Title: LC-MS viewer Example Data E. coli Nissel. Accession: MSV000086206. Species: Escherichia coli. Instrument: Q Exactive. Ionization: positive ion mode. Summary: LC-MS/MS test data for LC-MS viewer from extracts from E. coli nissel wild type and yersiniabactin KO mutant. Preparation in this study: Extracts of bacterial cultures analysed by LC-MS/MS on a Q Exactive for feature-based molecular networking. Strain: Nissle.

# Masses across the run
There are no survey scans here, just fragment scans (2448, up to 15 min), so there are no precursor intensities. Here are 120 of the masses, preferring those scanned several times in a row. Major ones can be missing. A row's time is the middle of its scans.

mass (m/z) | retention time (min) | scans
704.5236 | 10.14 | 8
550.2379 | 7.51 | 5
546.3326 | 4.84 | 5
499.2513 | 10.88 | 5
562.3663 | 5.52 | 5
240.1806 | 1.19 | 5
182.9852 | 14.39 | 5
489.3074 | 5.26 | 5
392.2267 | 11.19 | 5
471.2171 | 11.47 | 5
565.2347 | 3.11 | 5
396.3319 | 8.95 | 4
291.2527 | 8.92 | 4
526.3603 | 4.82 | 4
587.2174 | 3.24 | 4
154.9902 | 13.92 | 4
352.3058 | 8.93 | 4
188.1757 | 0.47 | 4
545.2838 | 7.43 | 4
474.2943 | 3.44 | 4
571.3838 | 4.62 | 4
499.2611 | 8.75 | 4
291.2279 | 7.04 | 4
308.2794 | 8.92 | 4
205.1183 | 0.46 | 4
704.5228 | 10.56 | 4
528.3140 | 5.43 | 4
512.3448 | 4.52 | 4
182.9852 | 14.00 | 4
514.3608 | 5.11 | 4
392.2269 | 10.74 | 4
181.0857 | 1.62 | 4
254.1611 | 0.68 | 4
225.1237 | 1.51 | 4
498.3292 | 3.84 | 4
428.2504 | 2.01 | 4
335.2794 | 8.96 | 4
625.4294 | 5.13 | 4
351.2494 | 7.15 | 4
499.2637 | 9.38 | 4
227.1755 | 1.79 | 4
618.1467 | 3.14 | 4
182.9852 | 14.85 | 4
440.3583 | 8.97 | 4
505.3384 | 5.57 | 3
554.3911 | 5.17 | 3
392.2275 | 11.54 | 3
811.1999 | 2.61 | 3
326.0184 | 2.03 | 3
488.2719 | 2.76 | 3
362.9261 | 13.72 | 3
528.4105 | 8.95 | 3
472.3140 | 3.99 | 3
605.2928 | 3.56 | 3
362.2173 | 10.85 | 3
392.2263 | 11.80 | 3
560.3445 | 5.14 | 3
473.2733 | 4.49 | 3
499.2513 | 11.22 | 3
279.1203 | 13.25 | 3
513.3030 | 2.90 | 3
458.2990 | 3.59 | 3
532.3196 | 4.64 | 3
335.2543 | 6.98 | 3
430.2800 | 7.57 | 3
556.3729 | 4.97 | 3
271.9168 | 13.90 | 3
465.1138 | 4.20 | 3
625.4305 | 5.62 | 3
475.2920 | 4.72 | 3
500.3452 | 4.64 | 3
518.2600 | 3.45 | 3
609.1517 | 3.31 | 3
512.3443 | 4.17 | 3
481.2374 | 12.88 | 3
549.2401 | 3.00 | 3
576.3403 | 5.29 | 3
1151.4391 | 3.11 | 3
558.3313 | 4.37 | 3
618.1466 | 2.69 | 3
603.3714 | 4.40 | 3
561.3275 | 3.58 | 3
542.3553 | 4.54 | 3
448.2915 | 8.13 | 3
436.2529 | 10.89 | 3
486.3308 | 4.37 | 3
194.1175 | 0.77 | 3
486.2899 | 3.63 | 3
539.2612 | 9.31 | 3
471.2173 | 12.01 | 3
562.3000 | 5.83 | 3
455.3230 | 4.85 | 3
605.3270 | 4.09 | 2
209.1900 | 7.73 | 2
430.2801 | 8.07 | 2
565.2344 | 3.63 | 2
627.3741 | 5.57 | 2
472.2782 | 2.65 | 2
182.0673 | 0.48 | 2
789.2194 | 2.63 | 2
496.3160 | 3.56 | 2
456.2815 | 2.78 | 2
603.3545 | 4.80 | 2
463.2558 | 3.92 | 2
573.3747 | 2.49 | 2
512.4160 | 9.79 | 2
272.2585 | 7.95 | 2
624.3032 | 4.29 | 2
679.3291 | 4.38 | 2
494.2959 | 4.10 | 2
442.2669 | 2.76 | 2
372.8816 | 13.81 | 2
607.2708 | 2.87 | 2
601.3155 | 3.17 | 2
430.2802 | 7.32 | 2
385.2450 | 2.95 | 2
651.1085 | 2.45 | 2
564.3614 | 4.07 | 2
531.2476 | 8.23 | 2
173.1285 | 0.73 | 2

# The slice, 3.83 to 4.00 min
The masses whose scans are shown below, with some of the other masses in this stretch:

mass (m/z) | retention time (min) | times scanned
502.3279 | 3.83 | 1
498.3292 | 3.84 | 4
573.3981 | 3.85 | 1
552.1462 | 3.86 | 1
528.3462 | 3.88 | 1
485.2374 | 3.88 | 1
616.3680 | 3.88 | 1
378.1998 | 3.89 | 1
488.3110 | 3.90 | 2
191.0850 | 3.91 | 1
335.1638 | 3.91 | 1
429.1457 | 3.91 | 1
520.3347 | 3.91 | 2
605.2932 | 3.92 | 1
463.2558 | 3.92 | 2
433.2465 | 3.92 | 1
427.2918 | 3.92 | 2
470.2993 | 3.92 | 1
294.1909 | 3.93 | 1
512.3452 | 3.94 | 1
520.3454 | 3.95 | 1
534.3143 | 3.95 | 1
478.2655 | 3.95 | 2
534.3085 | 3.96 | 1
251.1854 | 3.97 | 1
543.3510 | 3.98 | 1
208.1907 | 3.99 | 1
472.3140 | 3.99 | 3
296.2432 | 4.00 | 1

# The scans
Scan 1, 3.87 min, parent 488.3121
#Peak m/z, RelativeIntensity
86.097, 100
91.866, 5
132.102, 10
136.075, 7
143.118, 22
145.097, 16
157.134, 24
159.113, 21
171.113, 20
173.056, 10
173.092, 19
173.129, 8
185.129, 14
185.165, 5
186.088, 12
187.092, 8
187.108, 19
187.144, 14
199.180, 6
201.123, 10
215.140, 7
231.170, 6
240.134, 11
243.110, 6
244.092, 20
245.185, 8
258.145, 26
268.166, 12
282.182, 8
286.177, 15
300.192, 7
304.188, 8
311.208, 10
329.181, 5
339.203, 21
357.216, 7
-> Ranked ion formulas (unconfirmed): C27H42N3O5+ 0.22. Low-mass fragments fit 173.129 C8H17N2O2+, 173.092 C7H13N2O3+, 173.056 C6H9N2O4+, 159.113 C7H15N2O2+, 157.134 C8H17N2O+, 145.097 C6H13N2O2+, 143.118 C7H15N2O+, 132.102 C6H14NO2+, 86.097 C5H12N+. Often a marker: 86.097 (leucine or isoleucine immonium); isomers are possible.

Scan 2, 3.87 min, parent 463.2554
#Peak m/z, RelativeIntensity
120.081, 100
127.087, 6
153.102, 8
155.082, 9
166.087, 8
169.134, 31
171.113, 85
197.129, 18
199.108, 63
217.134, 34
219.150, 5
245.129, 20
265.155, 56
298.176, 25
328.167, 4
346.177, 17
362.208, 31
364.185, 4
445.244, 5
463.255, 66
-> Ion C23H35N4O6+, likely [M+H]+ of C23H34N4O6; structure open. Likely class: Polypeptides.
Chance of each structure for C23H34N4O6 [M+H]+: CC(C)C(NC(=O)C1CCCN1C(=O)C(N)C(C)O)C(=O)NC(Cc1ccccc1)C(=O)O (in silico): 0.06; CC(C)C(NC(=O)C(Cc1ccccc1)NC(=O)C1CCCN1C(=O)C(N)C(C)O)C(=O)O (in silico): 0.05; none of these: 0.89
Peak assignments: 120.081 C8H10N+; 127.087 C6H11N2O+; 153.102 C8H13N2O+; 155.082 C7H11N2O2+; 166.087 C9H12NO2+; 169.134 C9H17N2O+; 171.113 C8H15N2O2+; 197.129 C10H17N2O2+; 199.108 C9H15N2O3+; 217.134 C13H17N2O+; 219.150 C13H19N2O+; 245.129 C14H17N2O2+; 265.155 C14H21N2O3+; 298.176 C14H24N3O4+; 328.167 C18H22N3O3+; 346.177 C18H24N3O4+; 362.208 C19H28N3O4+; 364.185 C18H26N3O5+; 445.244 C23H33N4O5+; 463.255 C23H35N4O6+ precursor

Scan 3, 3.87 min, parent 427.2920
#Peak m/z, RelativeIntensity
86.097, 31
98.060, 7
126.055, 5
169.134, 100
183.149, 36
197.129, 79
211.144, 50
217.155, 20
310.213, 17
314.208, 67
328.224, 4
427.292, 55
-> Ion C21H39N4O5+, likely [M+H]+ of C21H38N4O5; structure open. Likely class: Polypeptides.
Chance of each structure for C21H38N4O5 [M+H]+: CCC(C)C(N)C(=O)N1CCCC1C(=O)NC(C(=O)NC(C(=O)O)C(C)C)C(C)C (in silico): 0.08; CC(C)CC(N)C(=O)N1CCCC1C(=O)NC(C(=O)NC(C(=O)O)C(C)C)C(C)C (in silico): 0.07; none of these: 0.85
Peak assignments: 86.097 C5H12N+; 98.060 C5H8NO+; 126.055 C6H8NO2+; 169.134 C9H17N2O+; 183.149 C10H19N2O+; 197.129 C10H17N2O2+; 211.144 C11H19N2O2+; 217.155 C10H21N2O3+; 310.213 C16H28N3O3+; 314.208 C15H28N3O4+; 328.224 C16H30N3O4+; 427.292 C21H39N4O5+ precursor

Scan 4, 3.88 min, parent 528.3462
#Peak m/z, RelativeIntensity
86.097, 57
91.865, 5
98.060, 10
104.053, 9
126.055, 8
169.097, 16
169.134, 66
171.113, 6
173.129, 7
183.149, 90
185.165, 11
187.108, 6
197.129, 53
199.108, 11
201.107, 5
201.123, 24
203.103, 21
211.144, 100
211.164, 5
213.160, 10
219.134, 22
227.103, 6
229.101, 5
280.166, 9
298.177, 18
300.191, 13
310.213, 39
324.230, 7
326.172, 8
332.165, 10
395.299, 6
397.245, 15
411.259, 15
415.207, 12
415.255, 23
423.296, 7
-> Low-mass fragments fit 173.129 C8H17N2O2+, 171.113 C8H15N2O2+, 169.134 C9H17N2O+, 98.060 C5H8NO+, 86.097 C5H12N+. Often a marker: 86.097 (leucine or isoleucine immonium); isomers are possible.

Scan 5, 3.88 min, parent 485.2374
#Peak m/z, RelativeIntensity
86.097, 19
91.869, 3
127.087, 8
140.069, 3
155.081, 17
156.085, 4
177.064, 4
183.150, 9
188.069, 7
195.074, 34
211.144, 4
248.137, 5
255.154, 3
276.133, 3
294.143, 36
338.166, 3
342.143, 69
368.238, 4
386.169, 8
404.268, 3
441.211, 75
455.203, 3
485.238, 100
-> Elutes with scan 2, and the two masses fit one molecule, C23H34N4O6, as [M+H]+ there and [M+Na]+ here. The ion is then C23H34N4NaO6+.
Peak assignments: 86.097 C5H12N+; 127.087 C6H11N2O+; 140.069 C5H11NNaO2+; 155.081 C7H11N2O2+; 177.064 C7H10N2NaO2+; 183.150 C10H19N2O+; 195.074 C7H12N2NaO3+; 211.144 C11H19N2O2+; 248.137 C11H19N3NaO2+; 255.154 C9H23N2O6+; 276.133 C12H19N3NaO3+; 294.143 C12H21N3NaO4+; 485.238 C23H34N4NaO6+ precursor

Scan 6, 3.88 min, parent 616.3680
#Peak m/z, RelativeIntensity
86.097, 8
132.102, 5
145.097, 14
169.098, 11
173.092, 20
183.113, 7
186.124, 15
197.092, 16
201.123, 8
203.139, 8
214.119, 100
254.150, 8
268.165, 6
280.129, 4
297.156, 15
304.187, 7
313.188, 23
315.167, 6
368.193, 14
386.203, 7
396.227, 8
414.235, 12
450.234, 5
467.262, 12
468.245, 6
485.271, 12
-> Ion C27H50N7O9+, likely [M+H]+ of C27H49N7O9; structure open.
Peak assignments: 86.097 C5H12N+; 132.102 C6H14NO2+; 145.097 C6H13N2O2+; 169.098 C8H13N2O2+; 173.092 C7H13N2O3+; 183.113 C9H15N2O2+; 186.124 C8H16N3O2+; 197.092 C9H13N2O3+; 201.123 C9H17N2O3+; 203.139 C9H19N2O3+; 214.119 C9H16N3O3+; 254.150 C12H20N3O3+; 268.165 C13H22N3O3+; 297.156 C13H21N4O4+; 313.188 C14H25N4O4+; 315.167 C13H23N4O5+; 386.203 C16H28N5O6+; 414.235 C18H32N5O6+; 468.245 C21H34N5O7+; 485.271 C21H37N6O7+

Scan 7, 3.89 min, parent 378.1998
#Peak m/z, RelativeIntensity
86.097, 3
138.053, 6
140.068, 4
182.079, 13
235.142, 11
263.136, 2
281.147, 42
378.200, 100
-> Ion C17H29N3NaO5+, likely [M+Na]+ of C17H29N3O5; structure open. Likely class: Carboxylic acids and derivatives.
Peak assignments: 86.097 C5H12N+; 138.053 C5H9NNaO2+; 140.068 C5H11NNaO2+; 182.079 C7H13NNaO3+; 235.142 C11H20N2NaO2+; 263.136 C12H20N2NaO3+; 281.147 C12H22N2NaO4+; 378.200 C17H29N3NaO5+ precursor

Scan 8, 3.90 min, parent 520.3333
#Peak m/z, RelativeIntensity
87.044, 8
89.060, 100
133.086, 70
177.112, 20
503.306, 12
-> Level 2: undecaethylene glycol | C22H46O12 | [M+NH4]+ | C(CO)OCCOCCOCCOCCOCCOCCOCCOCCOCCOCCO. (Organic oxygen compounds / Organooxygen compounds).
Peak assignments: 87.044 C4H7O2+; 89.060 C4H9O2+ from *CCOCCO; 133.086 C6H13O3+ from *CCOCCOCCO; 177.112 C8H17O4+ from *CCOCCOCCOCCO; 503.306 C22H47O12+

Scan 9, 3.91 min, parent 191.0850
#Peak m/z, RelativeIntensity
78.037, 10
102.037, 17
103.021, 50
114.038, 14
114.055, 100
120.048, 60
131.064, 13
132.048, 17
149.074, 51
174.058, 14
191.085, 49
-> The ion is C7H15N2O2S+. Likely class: Carboxylic acids and derivatives.
Peak assignments: 78.037 C2H8NS+; 102.037 C4H8NS+; 103.021 C4H7OS+; 114.038 C5H8NS+; 114.055 C5H8NO2+; 120.048 C4H10NOS+; 131.064 C5H11N2S+; 132.048 C5H10NOS+; 149.074 C5H13N2OS+; 174.058 C7H12NO2S+; 191.085 C7H15N2O2S+ precursor

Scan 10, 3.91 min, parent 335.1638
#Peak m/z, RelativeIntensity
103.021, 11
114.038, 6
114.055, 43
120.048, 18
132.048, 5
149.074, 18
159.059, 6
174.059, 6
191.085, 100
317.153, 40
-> Best ion formula, uncertain: C14H27N2O5S+. This ion alone may not settle the call.
Peak assignments: 103.021 C4H7OS+; 114.038 C5H8NS+; 114.055 C5H8NO2+; 120.048 C4H10NOS+; 132.048 C5H10NOS+; 149.074 C5H13N2OS+; 159.059 C6H11N2OS+; 174.059 C7H12NO2S+; 191.085 C7H15N2O2S+; 317.153 C14H25N2O4S+

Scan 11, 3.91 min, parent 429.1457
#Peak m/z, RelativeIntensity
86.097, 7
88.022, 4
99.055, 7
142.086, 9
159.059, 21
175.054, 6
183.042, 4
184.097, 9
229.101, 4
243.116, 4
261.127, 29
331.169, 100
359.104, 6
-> Ion C15H30N2O8PS+, likely [M+H]+ of C15H29N2O8PS; structure open. Likely class: Carboxylic acids and derivatives.
Chance of each structure for C15H29N2O8PS [M+H]+: butanoyl-4'-phosphopantetheine, CCCC(=O)SCCNC(=O)CCNC(=O)C(O)C(C)(C)COP(=O)(O)O: 0.48; none of these: 0.52
Peak assignments: 86.097 C5H12N+; 88.022 C3H6NS+; 99.055 C4H7N2O+; 142.086 C7H12NO2+; 159.059 C6H11N2OS+; 183.042 C5H12O5P+; 184.097 C9H14NO3+; 229.101 C10H17N2O2S+; 243.116 C11H19N2O2S+; 261.127 C11H21N2O3S+; 331.169 C15H27N2O4S+; 359.104 C11H24N2O7PS+

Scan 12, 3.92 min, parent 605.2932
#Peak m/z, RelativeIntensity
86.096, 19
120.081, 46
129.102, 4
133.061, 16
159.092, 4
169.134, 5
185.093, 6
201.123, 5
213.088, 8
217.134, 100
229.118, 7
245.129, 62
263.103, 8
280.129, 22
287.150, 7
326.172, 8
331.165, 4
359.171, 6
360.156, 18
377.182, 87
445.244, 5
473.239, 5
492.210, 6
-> Low-mass fragments fit 169.134 C9H17N2O+, 120.081 C8H10N+, 86.096 C5H12N+. Often a marker: 120.081 (phenylalanine immonium), 86.096 (leucine or isoleucine immonium); isomers are possible.

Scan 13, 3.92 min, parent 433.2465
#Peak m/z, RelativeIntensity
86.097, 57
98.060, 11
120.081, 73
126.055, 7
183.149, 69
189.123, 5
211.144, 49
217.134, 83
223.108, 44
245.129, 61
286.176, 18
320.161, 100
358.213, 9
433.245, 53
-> Ion C22H33N4O5+, likely [M+H]+ of C22H32N4O5; structure open. Likely class: Polypeptides.
Chance of each structure for C22H32N4O5 [M+H]+: CCC(C)C(N)C(=O)N1CCCC1C(=O)NC(Cc1ccccc1)C(=O)NCC(=O)O (in silico): 0.13; CC(C)CC(N)C(=O)N1CCCC1C(=O)NC(Cc1ccccc1)C(=O)NCC(=O)O (in silico): 0.07; none of these: 0.80
Peak assignments: 86.097 C5H12N+; 98.060 C5H8NO+; 120.081 C8H10N+; 126.055 C6H8NO2+; 183.149 C10H19N2O+; 189.123 C8H17N2O3+; 211.144 C11H19N2O2+; 217.134 C13H17N2O+; 223.108 C11H15N2O3+; 245.129 C14H17N2O2+; 286.176 C13H24N3O4+; 320.161 C16H22N3O4+; 358.213 C20H28N3O3+; 433.245 C22H33N4O5+ precursor

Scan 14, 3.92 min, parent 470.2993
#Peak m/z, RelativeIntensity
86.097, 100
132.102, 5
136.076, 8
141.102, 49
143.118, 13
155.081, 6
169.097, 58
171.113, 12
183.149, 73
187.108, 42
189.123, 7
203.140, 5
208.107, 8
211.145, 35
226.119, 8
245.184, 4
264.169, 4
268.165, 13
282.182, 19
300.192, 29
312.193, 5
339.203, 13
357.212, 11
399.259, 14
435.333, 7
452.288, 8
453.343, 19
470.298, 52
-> Best ion formula, uncertain: C22H40N5O6+.
Peak assignments: 86.097 C5H12N+; 132.102 C6H14NO2+; 136.076 C8H10NO+; 141.102 C7H13N2O+; 143.118 C7H15N2O+; 155.081 C7H11N2O2+; 169.097 C8H13N2O2+; 171.113 C8H15N2O2+; 183.149 C10H19N2O+; 187.108 C8H15N2O3+; 189.123 C8H17N2O3+; 203.140 C9H19N2O3+; 208.107 C10H14N3O2+; 211.145 C11H19N2O2+; 226.119 C10H16N3O3+; 268.165 C13H22N3O3+; 282.182 C14H24N3O3+; 300.192 C14H26N3O4+; 312.193 C15H26N3O4+; 339.203 C16H27N4O4+; 357.212 C16H29N4O5+; 399.259 C19H35N4O5+; 452.288 C22H38N5O5+; 470.298 C22H40N5O6+ precursor

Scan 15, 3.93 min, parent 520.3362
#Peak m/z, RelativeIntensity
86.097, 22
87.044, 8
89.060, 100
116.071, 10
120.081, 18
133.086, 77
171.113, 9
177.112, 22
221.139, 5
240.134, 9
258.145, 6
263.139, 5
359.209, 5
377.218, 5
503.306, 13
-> The ion is C22H50NO12+. Likely class: Organooxygen compounds.
Peak assignments: 87.044 C4H7O2+; 89.060 C4H9O2+; 133.086 C6H13O3+; 177.112 C8H17O4+; 221.139 C10H21O5+; 503.306 C22H47O12+

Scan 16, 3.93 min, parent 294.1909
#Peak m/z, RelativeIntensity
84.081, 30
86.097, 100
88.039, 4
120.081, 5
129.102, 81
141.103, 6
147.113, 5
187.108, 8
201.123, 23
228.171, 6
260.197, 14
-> Low-mass fragments fit 147.113 C6H15N2O2+, 141.103 C7H13N2O+, 129.102 C6H13N2O+, 86.097 C5H12N+, 84.081 C5H10N+. Often a marker: 86.097 (leucine or isoleucine immonium), 84.081 (lysine or pipecolate immonium); isomers are possible.

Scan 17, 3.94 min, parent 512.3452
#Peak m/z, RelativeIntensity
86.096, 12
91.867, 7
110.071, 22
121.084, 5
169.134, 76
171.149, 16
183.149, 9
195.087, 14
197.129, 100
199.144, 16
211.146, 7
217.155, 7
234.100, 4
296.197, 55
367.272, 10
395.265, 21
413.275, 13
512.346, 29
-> Ion C25H46N5O6+, likely [M+H]+ of C25H45N5O6; structure open. Likely class: Polypeptides.
Peak assignments: 86.096 C5H12N+; 110.071 C5H8N3+; 169.134 C9H17N2O+; 171.149 C9H19N2O+; 183.149 C10H19N2O+; 195.087 C8H11N4O2+; 197.129 C10H17N2O2+; 199.144 C10H19N2O2+; 217.155 C10H21N2O3+; 296.197 C15H26N3O3+; 367.272 C19H35N4O3+; 395.265 C20H35N4O4+; 413.275 C20H37N4O5+; 512.346 C25H46N5O6+ precursor

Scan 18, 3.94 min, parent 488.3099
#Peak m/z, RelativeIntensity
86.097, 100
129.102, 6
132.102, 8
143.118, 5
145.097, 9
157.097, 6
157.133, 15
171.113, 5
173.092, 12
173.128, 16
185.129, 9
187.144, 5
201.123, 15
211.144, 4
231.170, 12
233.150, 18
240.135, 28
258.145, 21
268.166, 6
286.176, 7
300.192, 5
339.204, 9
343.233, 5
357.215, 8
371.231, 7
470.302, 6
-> Ranked ion formulas (unconfirmed): C27H42N3O5+ 0.14. Low-mass fragments fit 173.092 C7H13N2O3+, 157.097 C7H13N2O2+, 145.097 C6H13N2O2+, 143.118 C7H15N2O+, 132.102 C6H14NO2+, 86.097 C5H12N+. Often a marker: 86.097 (leucine or isoleucine immonium); isomers are possible.

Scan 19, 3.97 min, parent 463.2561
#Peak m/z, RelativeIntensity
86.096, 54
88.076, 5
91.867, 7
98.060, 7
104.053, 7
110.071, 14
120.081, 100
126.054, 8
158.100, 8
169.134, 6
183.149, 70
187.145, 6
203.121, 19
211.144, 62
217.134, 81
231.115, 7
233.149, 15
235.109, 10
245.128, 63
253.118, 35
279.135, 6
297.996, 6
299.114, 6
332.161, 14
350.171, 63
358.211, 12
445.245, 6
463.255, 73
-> Ion C23H35N4O6+, likely [M+H]+ of C23H34N4O6; structure open. Likely class: Polypeptides.
Chance of each structure for C23H34N4O6 [M+H]+: CC(C)CC(N)C(=O)N1CCCC1C(=O)NC(Cc1ccccc1)C(=O)NC(CO)C(=O)O (in silico): 0.15; CCC(C)C(N)C(=O)N1CCCC1C(=O)NC(Cc1ccccc1)C(=O)NC(CO)C(=O)O (in silico): 0.07; none of these: 0.78
Peak assignments: 86.096 C5H12N+; 88.076 C4H10NO+; 98.060 C5H8NO+; 110.071 C5H8N3+; 120.081 C8H10N+; 126.054 C6H8NO2+; 169.134 C9H17N2O+; 183.149 C10H19N2O+; 187.145 C9H19N2O2+; 211.144 C11H19N2O2+; 217.134 C13H17N2O+; 233.149 C10H21N2O4+; 235.109 C15H13N3+•; 245.128 C14H17N2O2+; 253.118 C12H17N2O4+; 279.135 C14H19N2O4+; 332.161 C17H22N3O4+; 350.171 C17H24N3O5+; 358.211 C20H28N3O3+; 445.245 C23H33N4O5+; 463.255 C23H35N4O6+ precursor

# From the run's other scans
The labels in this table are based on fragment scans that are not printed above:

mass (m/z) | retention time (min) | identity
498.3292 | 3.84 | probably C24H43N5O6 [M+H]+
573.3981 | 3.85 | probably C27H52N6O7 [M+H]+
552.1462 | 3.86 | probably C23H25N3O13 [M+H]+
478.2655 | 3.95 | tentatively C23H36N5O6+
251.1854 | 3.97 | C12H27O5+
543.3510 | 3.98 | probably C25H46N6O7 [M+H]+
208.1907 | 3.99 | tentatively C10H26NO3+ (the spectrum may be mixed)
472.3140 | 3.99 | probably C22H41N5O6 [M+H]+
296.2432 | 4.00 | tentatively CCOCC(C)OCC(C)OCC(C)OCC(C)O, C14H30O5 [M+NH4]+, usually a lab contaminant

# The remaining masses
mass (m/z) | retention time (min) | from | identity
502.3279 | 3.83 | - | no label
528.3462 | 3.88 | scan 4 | no label
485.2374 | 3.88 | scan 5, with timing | probably [M+Na]+ of the molecule that gives 463.2558 (C23H34N4O6)
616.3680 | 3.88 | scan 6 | probably C27H49N7O9 [M+H]+
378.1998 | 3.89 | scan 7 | probably C17H29N3O5 [M+Na]+
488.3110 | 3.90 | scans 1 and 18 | no label
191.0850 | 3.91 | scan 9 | C7H15N2O2S+
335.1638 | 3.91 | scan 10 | tentatively C14H27N2O5S+
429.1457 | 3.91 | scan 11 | probably C15H29N2O8PS [M+H]+
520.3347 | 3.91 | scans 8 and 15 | putatively undecaethylene glycol, C22H46O12 [M+NH4]+, usually a lab contaminant
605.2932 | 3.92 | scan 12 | no label
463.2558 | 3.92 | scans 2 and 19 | probably C23H34N4O6 [M+H]+
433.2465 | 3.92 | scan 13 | probably C22H32N4O5 [M+H]+
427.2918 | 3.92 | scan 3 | probably C21H38N4O5 [M+H]+
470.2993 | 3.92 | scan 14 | tentatively C22H40N5O6+
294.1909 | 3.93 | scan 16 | no label
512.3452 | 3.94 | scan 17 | probably C25H45N5O6 [M+H]+
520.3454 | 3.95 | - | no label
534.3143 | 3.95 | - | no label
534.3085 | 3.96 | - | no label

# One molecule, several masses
- At 3.92 min, 2 masses probably come from one molecule, C23H34N4O6: 463.2558 [M+H]+ and 485.2374 [M+Na]+.